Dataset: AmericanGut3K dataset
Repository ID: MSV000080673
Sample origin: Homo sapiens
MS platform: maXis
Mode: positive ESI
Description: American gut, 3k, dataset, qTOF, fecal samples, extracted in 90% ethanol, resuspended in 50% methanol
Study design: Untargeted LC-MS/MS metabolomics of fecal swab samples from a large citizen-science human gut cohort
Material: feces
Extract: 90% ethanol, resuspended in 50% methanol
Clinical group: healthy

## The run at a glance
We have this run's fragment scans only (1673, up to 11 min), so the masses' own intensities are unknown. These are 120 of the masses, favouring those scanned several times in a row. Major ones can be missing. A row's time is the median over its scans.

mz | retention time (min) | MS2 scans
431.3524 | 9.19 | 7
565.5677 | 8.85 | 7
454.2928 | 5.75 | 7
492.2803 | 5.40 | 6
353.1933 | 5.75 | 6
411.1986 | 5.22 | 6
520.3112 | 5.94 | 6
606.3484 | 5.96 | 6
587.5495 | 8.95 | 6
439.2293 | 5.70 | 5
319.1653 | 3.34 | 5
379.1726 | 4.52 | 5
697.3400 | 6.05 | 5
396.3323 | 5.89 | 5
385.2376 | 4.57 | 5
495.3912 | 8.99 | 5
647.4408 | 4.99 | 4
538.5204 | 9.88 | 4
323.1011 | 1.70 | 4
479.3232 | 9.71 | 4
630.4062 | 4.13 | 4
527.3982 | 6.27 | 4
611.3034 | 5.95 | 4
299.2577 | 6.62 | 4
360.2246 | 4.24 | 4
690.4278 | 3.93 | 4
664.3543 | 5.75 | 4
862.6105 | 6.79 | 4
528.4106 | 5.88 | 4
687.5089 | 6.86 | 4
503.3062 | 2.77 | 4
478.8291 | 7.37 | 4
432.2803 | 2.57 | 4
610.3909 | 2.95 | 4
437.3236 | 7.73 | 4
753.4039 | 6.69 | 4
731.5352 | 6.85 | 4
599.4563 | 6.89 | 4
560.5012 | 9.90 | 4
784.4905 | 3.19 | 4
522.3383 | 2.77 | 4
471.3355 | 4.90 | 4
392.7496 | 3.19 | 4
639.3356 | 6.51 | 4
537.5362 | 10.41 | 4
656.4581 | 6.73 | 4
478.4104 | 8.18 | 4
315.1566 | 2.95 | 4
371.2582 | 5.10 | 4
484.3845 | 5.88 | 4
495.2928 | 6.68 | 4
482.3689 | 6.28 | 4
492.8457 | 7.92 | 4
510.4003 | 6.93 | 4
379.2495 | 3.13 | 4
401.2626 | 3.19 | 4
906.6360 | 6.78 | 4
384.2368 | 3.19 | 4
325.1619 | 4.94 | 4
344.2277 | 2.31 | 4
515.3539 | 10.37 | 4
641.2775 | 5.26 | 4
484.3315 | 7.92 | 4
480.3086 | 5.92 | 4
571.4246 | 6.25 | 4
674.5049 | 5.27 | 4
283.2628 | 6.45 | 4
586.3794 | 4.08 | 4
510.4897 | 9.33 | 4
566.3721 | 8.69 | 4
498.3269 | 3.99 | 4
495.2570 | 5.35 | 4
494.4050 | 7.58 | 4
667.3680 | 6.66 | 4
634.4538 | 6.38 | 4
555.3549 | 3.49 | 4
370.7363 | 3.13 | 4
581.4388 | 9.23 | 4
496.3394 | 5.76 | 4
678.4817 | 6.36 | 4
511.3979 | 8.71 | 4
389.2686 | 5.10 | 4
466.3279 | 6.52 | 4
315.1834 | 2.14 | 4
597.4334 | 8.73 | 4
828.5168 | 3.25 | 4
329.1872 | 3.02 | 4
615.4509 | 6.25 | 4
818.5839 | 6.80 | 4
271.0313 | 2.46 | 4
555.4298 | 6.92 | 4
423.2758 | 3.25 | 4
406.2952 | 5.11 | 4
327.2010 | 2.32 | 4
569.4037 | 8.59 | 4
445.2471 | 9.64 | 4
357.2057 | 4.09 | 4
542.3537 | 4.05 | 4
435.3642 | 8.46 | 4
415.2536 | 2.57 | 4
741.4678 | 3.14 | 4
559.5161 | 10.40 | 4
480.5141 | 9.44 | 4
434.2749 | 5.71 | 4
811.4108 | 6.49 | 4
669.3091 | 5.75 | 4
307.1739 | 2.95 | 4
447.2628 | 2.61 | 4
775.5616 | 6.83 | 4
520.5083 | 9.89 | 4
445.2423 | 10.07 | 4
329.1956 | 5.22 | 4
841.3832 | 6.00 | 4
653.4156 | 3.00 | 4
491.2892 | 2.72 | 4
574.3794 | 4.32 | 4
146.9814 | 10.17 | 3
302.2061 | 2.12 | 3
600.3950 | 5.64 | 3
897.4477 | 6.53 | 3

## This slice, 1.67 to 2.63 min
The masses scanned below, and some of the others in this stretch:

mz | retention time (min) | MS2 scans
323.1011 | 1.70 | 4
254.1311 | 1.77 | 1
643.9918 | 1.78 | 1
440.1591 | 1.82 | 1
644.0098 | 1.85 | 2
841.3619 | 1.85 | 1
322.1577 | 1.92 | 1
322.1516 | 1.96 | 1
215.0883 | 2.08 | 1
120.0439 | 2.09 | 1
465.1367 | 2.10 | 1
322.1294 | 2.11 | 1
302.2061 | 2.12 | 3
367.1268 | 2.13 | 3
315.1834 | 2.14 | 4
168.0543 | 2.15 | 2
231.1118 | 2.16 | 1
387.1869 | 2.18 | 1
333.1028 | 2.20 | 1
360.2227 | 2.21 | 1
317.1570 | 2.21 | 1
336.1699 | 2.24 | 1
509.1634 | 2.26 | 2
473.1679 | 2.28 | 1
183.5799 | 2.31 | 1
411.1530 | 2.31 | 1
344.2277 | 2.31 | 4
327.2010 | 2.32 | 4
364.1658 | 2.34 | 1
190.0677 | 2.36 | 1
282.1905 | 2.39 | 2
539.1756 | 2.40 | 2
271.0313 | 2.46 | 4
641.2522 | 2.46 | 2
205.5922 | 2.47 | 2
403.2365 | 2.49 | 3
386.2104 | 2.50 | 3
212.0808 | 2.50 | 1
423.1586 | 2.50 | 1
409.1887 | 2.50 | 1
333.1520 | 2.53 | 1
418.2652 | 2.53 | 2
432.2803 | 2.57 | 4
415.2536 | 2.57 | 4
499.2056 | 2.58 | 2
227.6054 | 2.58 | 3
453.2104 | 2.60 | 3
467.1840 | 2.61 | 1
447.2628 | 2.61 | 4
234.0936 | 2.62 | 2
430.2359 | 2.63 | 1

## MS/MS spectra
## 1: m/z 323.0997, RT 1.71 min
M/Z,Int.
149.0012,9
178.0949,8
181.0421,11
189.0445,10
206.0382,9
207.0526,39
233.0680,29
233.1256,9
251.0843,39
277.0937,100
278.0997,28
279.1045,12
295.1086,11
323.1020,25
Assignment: Likely metal adduct ion. (p = 0.51)

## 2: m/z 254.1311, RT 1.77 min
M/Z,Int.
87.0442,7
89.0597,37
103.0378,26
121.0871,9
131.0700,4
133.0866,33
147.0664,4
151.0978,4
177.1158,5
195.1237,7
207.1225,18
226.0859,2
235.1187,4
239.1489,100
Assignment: No confident match or formula.

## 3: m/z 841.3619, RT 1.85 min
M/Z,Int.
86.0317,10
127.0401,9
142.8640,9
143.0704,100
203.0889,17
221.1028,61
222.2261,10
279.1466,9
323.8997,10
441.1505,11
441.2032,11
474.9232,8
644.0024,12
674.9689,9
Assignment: Ion formula probably C44H57O16+. (p = 0.58).
Peak assignments: 441.2032: C29H29O4+; 441.1505: C31H21O3+; 221.1028: C9H17O6+; 143.0704: C7H11O3+

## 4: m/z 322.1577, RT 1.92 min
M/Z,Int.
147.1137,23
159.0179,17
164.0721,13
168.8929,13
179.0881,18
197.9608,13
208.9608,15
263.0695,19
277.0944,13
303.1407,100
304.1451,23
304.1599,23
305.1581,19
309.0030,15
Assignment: Tentative formulas, best first: C16H24N3O2S+, score 0.11.

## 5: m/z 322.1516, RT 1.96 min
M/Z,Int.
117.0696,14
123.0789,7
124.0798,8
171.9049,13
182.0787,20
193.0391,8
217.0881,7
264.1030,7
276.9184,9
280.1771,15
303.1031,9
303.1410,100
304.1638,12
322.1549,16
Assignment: By mass alone: 117.0696 C9H9+.

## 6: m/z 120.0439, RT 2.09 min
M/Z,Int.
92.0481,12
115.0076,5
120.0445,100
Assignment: Ion formula probably C7H6NO+. A better scan would help confirm this.

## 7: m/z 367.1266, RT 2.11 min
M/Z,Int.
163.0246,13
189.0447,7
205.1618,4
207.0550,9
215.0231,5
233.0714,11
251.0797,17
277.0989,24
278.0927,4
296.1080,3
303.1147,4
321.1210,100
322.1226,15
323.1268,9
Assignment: Ion formula probably C20H19N2O5+. A better scan would help confirm this. (p = 0.80).
Peak assignments: 321.1210: C19H17N2O3+ (loss of CH2O2); 251.0797: C15H11N2O2+; 233.0714: C15H9N2O+; 207.0550: C13H7N2O+

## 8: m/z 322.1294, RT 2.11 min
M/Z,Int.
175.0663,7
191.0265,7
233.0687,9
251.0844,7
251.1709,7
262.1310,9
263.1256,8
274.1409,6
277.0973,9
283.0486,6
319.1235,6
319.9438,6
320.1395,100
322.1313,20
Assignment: Ion formula probably C17H16N5O2+. A better scan would help confirm this.

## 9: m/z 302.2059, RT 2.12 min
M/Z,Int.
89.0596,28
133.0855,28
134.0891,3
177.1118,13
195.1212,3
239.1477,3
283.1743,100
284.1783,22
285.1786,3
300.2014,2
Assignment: Likely magnesium adduct ion: MgC16H31O2Na+. (p = 0.53)

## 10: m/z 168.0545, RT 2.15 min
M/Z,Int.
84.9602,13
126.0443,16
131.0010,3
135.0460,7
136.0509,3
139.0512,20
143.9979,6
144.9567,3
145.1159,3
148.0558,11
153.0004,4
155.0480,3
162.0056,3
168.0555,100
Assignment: Losses from the precursor: C2H2O to 126.0443.

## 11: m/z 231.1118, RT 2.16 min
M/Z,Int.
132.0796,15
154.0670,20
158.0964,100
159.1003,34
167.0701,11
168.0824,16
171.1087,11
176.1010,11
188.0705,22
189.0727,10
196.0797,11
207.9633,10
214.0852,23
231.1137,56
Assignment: Ion C13H15N2O2+, likely [M+H]+ of C13H14N2O2; structure open. (p = 0.80).
Chance of each structure for C13H14N2O2 [M+H]+: Tetrahydroharman-3-carboxylic acid, CC1NC(C(=O)O)Cc2c1[nH]c1ccccc21 21%; none of these 79%
Peak assignments: 231.1137: C13H15N2O2+ (precursor); 214.0852: C13H12NO2+ (loss of NH3); 188.0705: C11H10NO2+ (loss of C2H5N); 158.0964: C11H12N+ (loss of C2H3NO2); 132.0796: C9H10N+ (loss of C4H5NO2)

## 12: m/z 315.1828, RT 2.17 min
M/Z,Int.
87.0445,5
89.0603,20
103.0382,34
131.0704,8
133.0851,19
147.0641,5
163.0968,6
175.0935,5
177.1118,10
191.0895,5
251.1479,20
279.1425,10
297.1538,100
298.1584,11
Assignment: Likely magnesium adduct ion: MgC15H31O3S+. (p = 0.50)

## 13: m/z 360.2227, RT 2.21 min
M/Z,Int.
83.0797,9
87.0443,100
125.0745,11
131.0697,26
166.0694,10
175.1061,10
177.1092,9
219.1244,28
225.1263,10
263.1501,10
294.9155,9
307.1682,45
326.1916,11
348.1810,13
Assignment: By mass alone: 87.0443 C4H7O2+.

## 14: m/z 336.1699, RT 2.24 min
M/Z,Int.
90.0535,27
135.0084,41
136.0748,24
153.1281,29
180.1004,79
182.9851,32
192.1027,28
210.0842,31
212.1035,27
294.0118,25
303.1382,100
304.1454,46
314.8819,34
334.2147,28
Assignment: Ion formula probably C20H22N3O2+. A better scan would help confirm this.

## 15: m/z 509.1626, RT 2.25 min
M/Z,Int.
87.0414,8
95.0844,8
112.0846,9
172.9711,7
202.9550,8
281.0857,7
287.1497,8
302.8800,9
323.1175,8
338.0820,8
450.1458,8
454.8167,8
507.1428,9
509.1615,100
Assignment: Ion formula probably C22H30NaO12+. A better scan would help confirm this.

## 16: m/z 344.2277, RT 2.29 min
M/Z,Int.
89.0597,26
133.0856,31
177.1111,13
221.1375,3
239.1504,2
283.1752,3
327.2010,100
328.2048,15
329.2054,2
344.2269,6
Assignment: Best structure, with high confidence: heptaethylene glycol, OCCOCCOCCOCCOCCOCCOCCO (C14H30O8, [M+NH4]+). (p = 0.97). Likely class: Organooxygen compounds.
Chance of each structure for C14H30O8 [M+NH4]+: heptaethylene glycol, OCCOCCOCCOCCOCCOCCOCCO 97%; none of these 3%
Peak assignments: 344.2269: C14H34NO8+ (precursor); 327.2010: C14H31O8+ (loss of NH3); 177.1111: C8H17O4+ from *CCOCCOCCOCCO; 133.0856: C6H13O3+ from *CCOCCOCCO; 89.0597: C4H9O2+ from *CCOCCO

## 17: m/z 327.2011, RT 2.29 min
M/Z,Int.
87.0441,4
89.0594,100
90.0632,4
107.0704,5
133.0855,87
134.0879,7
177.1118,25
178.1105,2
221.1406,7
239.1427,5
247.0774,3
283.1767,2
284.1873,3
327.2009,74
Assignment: Elutes with scan 16, and the two masses fit one molecule, C14H30O8, as [M+NH4]+ there and [M+H]+ here. That would make the ion C14H31O8+.
Peak assignments: 327.2009: C14H31O8+ (precursor); 177.1118: C8H17O4+; 133.0855: C6H13O3+; 107.0704: C4H11O3+; 89.0594: C4H9O2+

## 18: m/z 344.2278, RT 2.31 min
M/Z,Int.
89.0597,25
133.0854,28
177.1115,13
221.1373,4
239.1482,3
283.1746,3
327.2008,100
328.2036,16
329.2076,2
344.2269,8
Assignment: Best structure, with high confidence: heptaethylene glycol, OCCOCCOCCOCCOCCOCCOCCO (C14H30O8, [M+NH4]+). (p = 0.97). Likely class: Organooxygen compounds.
Chance of each structure for C14H30O8 [M+NH4]+: heptaethylene glycol, OCCOCCOCCOCCOCCOCCOCCO 97%; none of these 3%
Peak assignments: 344.2269: C14H34NO8+ (precursor); 327.2008: C14H31O8+ (loss of NH3); 177.1115: C8H17O4+ from *CCOCCOCCOCCO; 133.0854: C6H13O3+ from *CCOCCOCCO; 89.0597: C4H9O2+ from *CCOCCO

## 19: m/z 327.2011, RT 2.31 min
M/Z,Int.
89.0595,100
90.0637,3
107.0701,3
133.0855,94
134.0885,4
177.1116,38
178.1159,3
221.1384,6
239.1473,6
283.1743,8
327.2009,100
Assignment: Comes out with scan 16, and together they fit one molecule, C14H30O8, as [M+NH4]+ there and [M+H]+ here. That would make the ion C14H31O8+.
Peak assignments: 327.2009: C14H31O8+ (precursor); 283.1743: C12H27O7+ (loss of C2H4O); 239.1473: C10H23O6+ (loss of C4H8O2); 221.1384: C10H21O5+; 177.1116: C8H17O4+; 133.0855: C6H13O3+; 89.0595: C4H9O2+

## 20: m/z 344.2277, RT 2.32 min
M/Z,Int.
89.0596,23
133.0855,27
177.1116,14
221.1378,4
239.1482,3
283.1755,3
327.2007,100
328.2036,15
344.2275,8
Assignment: Best structure, with high confidence: heptaethylene glycol, OCCOCCOCCOCCOCCOCCOCCO (C14H30O8, [M+NH4]+). (p = 0.97). Likely class: Organooxygen compounds.
Chance of each structure for C14H30O8 [M+NH4]+: heptaethylene glycol, OCCOCCOCCOCCOCCOCCOCCO 97%; none of these 3%
Peak assignments: 344.2275: C14H34NO8+ (precursor); 327.2007: C14H31O8+ (loss of NH3); 177.1116: C8H17O4+ from *CCOCCOCCOCCO; 133.0855: C6H13O3+ from *CCOCCOCCO; 89.0596: C4H9O2+ from *CCOCCO

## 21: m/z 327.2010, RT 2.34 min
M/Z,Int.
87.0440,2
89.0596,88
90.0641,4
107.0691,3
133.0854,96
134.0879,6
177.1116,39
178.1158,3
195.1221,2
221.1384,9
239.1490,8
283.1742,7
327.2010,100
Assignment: Comes out with scan 16, and together they fit one molecule, C14H30O8, as [M+NH4]+ there and [M+H]+ here. So this ion is probably C14H31O8+.
Peak assignments: 327.2010: C14H31O8+ (precursor); 283.1742: C12H27O7+ (loss of C2H4O); 239.1490: C10H23O6+ (loss of C4H8O2); 221.1384: C10H21O5+; 177.1116: C8H17O4+; 133.0854: C6H13O3+; 89.0596: C4H9O2+

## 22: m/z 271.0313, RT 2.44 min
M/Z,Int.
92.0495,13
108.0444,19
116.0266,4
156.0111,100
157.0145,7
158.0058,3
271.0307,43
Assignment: [M+H]+, C9H10N4O2S2, Cc1nnc(NS(=O)(=O)c2ccc(N)cc2)s1, sulfamethizole [level 2].
Peak assignments: 271.0307: C9H11N4O2S2+ (precursor); 156.0111: C6H6NO2S+ from *S(=O)(=O)c1ccc(N)cc1; 116.0266: C3H6N3S+; 108.0444: C6H6NO+; 92.0495: C6H6N+ from *c1ccc(N)cc1

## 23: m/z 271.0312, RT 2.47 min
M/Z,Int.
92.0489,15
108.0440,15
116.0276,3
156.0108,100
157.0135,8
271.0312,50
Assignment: [M+H]+ of sulfamethizole (C9H10N4O2S2); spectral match. Cc1nnc(NS(=O)(=O)c2ccc(N)cc2)s1.
Peak assignments: 271.0312: C9H11N4O2S2+ (precursor); 156.0108: C6H6NO2S+ from *S(=O)(=O)c1ccc(N)cc1; 116.0276: C3H6N3S+; 108.0440: C6H6NO+; 92.0489: C6H6N+ from *c1ccc(N)cc1

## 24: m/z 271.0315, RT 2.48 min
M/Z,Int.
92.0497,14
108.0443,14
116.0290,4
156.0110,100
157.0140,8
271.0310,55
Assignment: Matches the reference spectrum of sulfamethizole. Formula C9H10N4O2S2, ion [M+H]+, structure Cc1nnc(NS(=O)(=O)c2ccc(N)cc2)s1.
Peak assignments: 271.0310: C9H11N4O2S2+ (precursor); 156.0110: C6H6NO2S+ from *S(=O)(=O)c1ccc(N)cc1; 108.0443: C6H6NO+; 92.0497: C6H6N+ from *c1ccc(N)cc1

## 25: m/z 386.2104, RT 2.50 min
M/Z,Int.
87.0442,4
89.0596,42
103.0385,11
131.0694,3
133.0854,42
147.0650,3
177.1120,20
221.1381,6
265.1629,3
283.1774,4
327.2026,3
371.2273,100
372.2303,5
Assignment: Likely magnesium adduct ion: MgC13H34N2O9+. A better scan would help confirm this. (p = 0.69)

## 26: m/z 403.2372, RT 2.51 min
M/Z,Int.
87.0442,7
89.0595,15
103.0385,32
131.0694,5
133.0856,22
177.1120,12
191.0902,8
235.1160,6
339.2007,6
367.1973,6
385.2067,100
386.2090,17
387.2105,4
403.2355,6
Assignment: Likely magnesium adduct ion: MgC14H36N4O6Na+. (p = 0.73)

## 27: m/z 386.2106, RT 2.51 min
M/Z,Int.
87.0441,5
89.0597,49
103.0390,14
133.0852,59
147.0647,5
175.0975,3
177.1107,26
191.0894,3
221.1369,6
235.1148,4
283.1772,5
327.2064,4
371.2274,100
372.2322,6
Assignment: Likely magnesium adduct ion: MgC13H34N2O9+. A better scan would help confirm this. (p = 0.70)

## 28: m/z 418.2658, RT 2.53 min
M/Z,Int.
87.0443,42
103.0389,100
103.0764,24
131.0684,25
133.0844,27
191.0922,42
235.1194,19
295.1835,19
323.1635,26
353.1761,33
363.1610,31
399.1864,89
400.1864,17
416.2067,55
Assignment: By mass alone: 103.0389 C4H7O3+, 87.0443 C4H7O2+.

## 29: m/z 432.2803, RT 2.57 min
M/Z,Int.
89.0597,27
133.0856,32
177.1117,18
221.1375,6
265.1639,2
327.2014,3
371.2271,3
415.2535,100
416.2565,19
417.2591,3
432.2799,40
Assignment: [M+NH4]+ of C18H38O10, probably Nonaethylene glycol, OCCOCCOCCOCCOCCOCCOCCOCCOCCO. (p = 0.87). Likely class: Organooxygen compounds.
Chance of each structure for C18H38O10 [M+NH4]+: Nonaethylene glycol, OCCOCCOCCOCCOCCOCCOCCOCCOCCO 87%; none of these 13%
Peak assignments: 432.2799: C18H42NO10+ (precursor); 415.2535: C18H39O10+ (loss of NH3); 221.1375: C10H21O5+ from *CCOCCOCCOCCOCCO; 177.1117: C8H17O4+ from *CCOCCOCCOCCO; 133.0856: C6H13O3+ from *CCOCCOCCO; 89.0597: C4H9O2+ from *CCOCCO

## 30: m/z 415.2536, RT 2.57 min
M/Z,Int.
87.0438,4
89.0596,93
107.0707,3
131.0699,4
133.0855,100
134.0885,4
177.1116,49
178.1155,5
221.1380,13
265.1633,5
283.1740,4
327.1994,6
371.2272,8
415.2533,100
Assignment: Appears at about the same time as scan 29, and the two masses fit one molecule, C18H38O10, as [M+NH4]+ there and [M+H]+ here. Putatively Nonaethylene glycol (C18H38O10, [M+H]+): OCCOCCOCCOCCOCCOCCOCCOCCOCCO.
Peak assignments: 415.2533: C18H39O10+ (precursor); 371.2272: C16H35O9+ (loss of C2H4O); 327.1994: C14H31O8+ from *OCCOCCOCCOCCOCCOCCOCCO; 283.1740: C12H27O7+ from *OCCOCCOCCOCCOCCOCCO; 265.1633: C12H25O6+ from *CCOCCOCCOCCOCCOCCO; 221.1380: C10H21O5+ from *CCOCCOCCOCCOCCO; 177.1116: C8H17O4+ from *CCOCCOCCOCCO; 133.0855: C6H13O3+ from *CCOCCOCCO; 131.0699: C6H11O3+; 107.0707: C4H11O3+ from *OCCOCCO; 89.0596: C4H9O2+ from *CCOCCO; 87.0438: C4H7O2+

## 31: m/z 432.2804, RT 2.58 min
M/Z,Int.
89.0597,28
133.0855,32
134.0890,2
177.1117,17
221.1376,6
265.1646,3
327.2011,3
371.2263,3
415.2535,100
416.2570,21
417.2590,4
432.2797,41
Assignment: [M+NH4]+ of C18H38O10, probably Nonaethylene glycol, OCCOCCOCCOCCOCCOCCOCCOCCOCCO. (p = 0.87). Likely class: Organooxygen compounds.
Chance of each structure for C18H38O10 [M+NH4]+: Nonaethylene glycol, OCCOCCOCCOCCOCCOCCOCCOCCOCCO 87%; none of these 13%
Peak assignments: 432.2797: C18H42NO10+ (precursor); 415.2535: C18H39O10+ (loss of NH3); 221.1376: C10H21O5+ from *CCOCCOCCOCCOCCO; 177.1117: C8H17O4+ from *CCOCCOCCOCCO; 133.0855: C6H13O3+ from *CCOCCOCCO; 89.0597: C4H9O2+ from *CCOCCO

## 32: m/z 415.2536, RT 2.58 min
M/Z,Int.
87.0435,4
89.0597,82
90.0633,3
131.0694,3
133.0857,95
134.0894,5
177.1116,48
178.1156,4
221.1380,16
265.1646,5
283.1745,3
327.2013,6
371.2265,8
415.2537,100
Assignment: Elutes with scan 29, and together they fit one molecule, C18H38O10, as [M+NH4]+ there and [M+H]+ here. Putatively Nonaethylene glycol (C18H38O10, [M+H]+): C(COCCOCCOCCOCCOCCOCCOCCO)OCCO. (Organic oxygen compounds > Organooxygen compounds).
Peak assignments: 415.2537: C18H39O10+ (precursor); 371.2265: C16H35O9+ (loss of C2H4O); 327.2013: C14H31O8+ from *OCCOCCOCCOCCOCCOCCOCCO; 283.1745: C12H27O7+ from *OCCOCCOCCOCCOCCOCCO; 265.1646: C12H25O6+ from *CCOCCOCCOCCOCCOCCO; 221.1380: C10H21O5+ from *CCOCCOCCOCCOCCO; 177.1116: C8H17O4+ from *CCOCCOCCOCCO; 133.0857: C6H13O3+ from *CCOCCOCCO; 131.0694: C6H11O3+; 89.0597: C4H9O2+ from *CCOCCO; 87.0435: C4H7O2+

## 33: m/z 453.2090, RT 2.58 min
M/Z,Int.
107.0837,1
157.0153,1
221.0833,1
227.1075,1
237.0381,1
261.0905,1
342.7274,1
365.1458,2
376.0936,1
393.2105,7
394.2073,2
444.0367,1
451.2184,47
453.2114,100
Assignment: Comes out with scan 29, and the two masses fit one molecule, C18H38O10, as [M+NH4]+ there and [M+K]+ here. So this ion is probably C18H38KO10+.

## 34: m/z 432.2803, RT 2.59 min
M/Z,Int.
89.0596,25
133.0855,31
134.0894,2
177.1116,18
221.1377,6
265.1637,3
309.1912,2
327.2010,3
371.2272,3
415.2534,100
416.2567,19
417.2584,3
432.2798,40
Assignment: [M+NH4]+ of C18H38O10, probably Nonaethylene glycol, OCCOCCOCCOCCOCCOCCOCCOCCOCCO. (p = 0.87).
Chance of each structure for C18H38O10 [M+NH4]+: Nonaethylene glycol, OCCOCCOCCOCCOCCOCCOCCOCCOCCO 87%; none of these 13%
Peak assignments: 432.2798: C18H42NO10+ (precursor); 415.2534: C18H39O10+ (loss of NH3); 221.1377: C10H21O5+ from *CCOCCOCCOCCOCCO; 177.1116: C8H17O4+ from *CCOCCOCCOCCO; 133.0855: C6H13O3+ from *CCOCCOCCO; 89.0596: C4H9O2+ from *CCOCCO

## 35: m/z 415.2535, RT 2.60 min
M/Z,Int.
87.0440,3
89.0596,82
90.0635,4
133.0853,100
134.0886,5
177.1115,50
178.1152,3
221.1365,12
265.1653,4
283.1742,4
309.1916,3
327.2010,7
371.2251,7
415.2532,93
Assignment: Comes out with scan 29, and together they fit one molecule, C18H38O10, as [M+NH4]+ there and [M+H]+ here. Neutral formula C18H38O10 ([M+H]+); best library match Nonaethylene glycol, SMILES OCCOCCOCCOCCOCCOCCOCCOCCOCCO.
Peak assignments: 415.2532: C18H39O10+ (precursor); 371.2251: C16H35O9+ (loss of C2H4O); 327.2010: C14H31O8+ from *OCCOCCOCCOCCOCCOCCOCCO; 309.1916: C14H29O7+ from *CCOCCOCCOCCOCCOCCOCCO; 283.1742: C12H27O7+ from *OCCOCCOCCOCCOCCOCCO; 265.1653: C12H25O6+ from *CCOCCOCCOCCOCCOCCO; 221.1365: C10H21O5+ from *CCOCCOCCOCCOCCO; 177.1115: C8H17O4+ from *CCOCCOCCOCCO; 133.0853: C6H13O3+ from *CCOCCOCCO; 89.0596: C4H9O2+ from *CCOCCO; 87.0440: C4H7O2+

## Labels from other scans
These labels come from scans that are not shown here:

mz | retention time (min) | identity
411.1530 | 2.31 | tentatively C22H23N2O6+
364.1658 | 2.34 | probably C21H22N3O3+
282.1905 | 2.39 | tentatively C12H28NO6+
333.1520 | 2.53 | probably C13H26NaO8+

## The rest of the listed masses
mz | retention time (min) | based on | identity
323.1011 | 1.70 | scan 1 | probably a metal adduct ion
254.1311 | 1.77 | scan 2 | not assigned
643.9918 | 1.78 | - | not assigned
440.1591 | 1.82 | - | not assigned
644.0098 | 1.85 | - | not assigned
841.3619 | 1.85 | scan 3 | tentatively C44H57O16+
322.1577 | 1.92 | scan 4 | not assigned
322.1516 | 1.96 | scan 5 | not assigned
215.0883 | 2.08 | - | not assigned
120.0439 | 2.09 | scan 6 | tentatively C7H6NO+
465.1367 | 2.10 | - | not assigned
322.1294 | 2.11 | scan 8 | tentatively C17H16N5O2+
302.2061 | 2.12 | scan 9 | probably a magnesium adduct ion
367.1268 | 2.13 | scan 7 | tentatively C20H19N2O5+
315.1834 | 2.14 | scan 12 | probably a magnesium adduct ion
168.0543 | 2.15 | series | probably a PEG-type polymer or detergent, in a series with steps of C2H4O
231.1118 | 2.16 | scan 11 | probably C13H14N2O2 [M+H]+
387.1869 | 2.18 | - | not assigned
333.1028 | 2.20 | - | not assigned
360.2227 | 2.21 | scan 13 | not assigned
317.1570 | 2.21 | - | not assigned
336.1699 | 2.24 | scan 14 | tentatively C20H22N3O2+
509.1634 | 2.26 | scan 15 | tentatively C22H30NaO12+
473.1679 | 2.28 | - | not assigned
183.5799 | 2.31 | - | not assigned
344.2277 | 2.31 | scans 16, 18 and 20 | heptaethylene glycol, C14H30O8 [M+NH4]+, usually a lab contaminant
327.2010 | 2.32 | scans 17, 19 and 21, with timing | probably [M+H]+ of the molecule that gives 344.2277 (heptaethylene glycol), usually a lab contaminant
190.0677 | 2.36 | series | probably a PEG-type polymer or detergent, in a series with steps of C2H4O
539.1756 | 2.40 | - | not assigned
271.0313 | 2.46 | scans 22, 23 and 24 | putatively sulfamethizole, C9H10N4O2S2 [M+H]+, often an added standard
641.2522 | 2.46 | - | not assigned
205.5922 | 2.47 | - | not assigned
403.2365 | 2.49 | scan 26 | probably a magnesium adduct ion
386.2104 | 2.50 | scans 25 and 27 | probably a magnesium adduct ion
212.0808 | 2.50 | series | probably a PEG-type polymer or detergent, in a series with steps of C2H4O
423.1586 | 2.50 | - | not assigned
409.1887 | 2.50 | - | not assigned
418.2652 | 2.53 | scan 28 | not assigned
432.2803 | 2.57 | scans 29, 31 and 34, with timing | probably [M+NH4]+ of the molecule that gives 415.2536 (putatively Nonaethylene glycol), usually a lab contaminant
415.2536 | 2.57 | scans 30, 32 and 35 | putatively Nonaethylene glycol, C18H38O10 [M+H]+, usually a lab contaminant
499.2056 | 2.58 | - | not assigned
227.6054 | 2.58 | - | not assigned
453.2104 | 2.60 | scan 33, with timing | probably [M+K]+ of the molecule that gives 415.2536 (putatively Nonaethylene glycol), usually a lab contaminant
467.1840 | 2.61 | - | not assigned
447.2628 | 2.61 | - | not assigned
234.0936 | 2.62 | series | probably a PEG-type polymer or detergent, in a series with steps of C2H4O
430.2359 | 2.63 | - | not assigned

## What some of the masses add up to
- At 2.31 min, 2 masses probably come from one molecule, heptaethylene glycol (C14H30O8), usually a lab contaminant: 344.2277 [M+NH4]+ and 327.2010 [M+H]+.
- At 2.57 min, 3 masses probably come from one molecule, putatively Nonaethylene glycol (C18H38O10), usually a lab contaminant: 415.2536 [M+H]+, 432.2803 [M+NH4]+ and 453.2104 [M+K]+.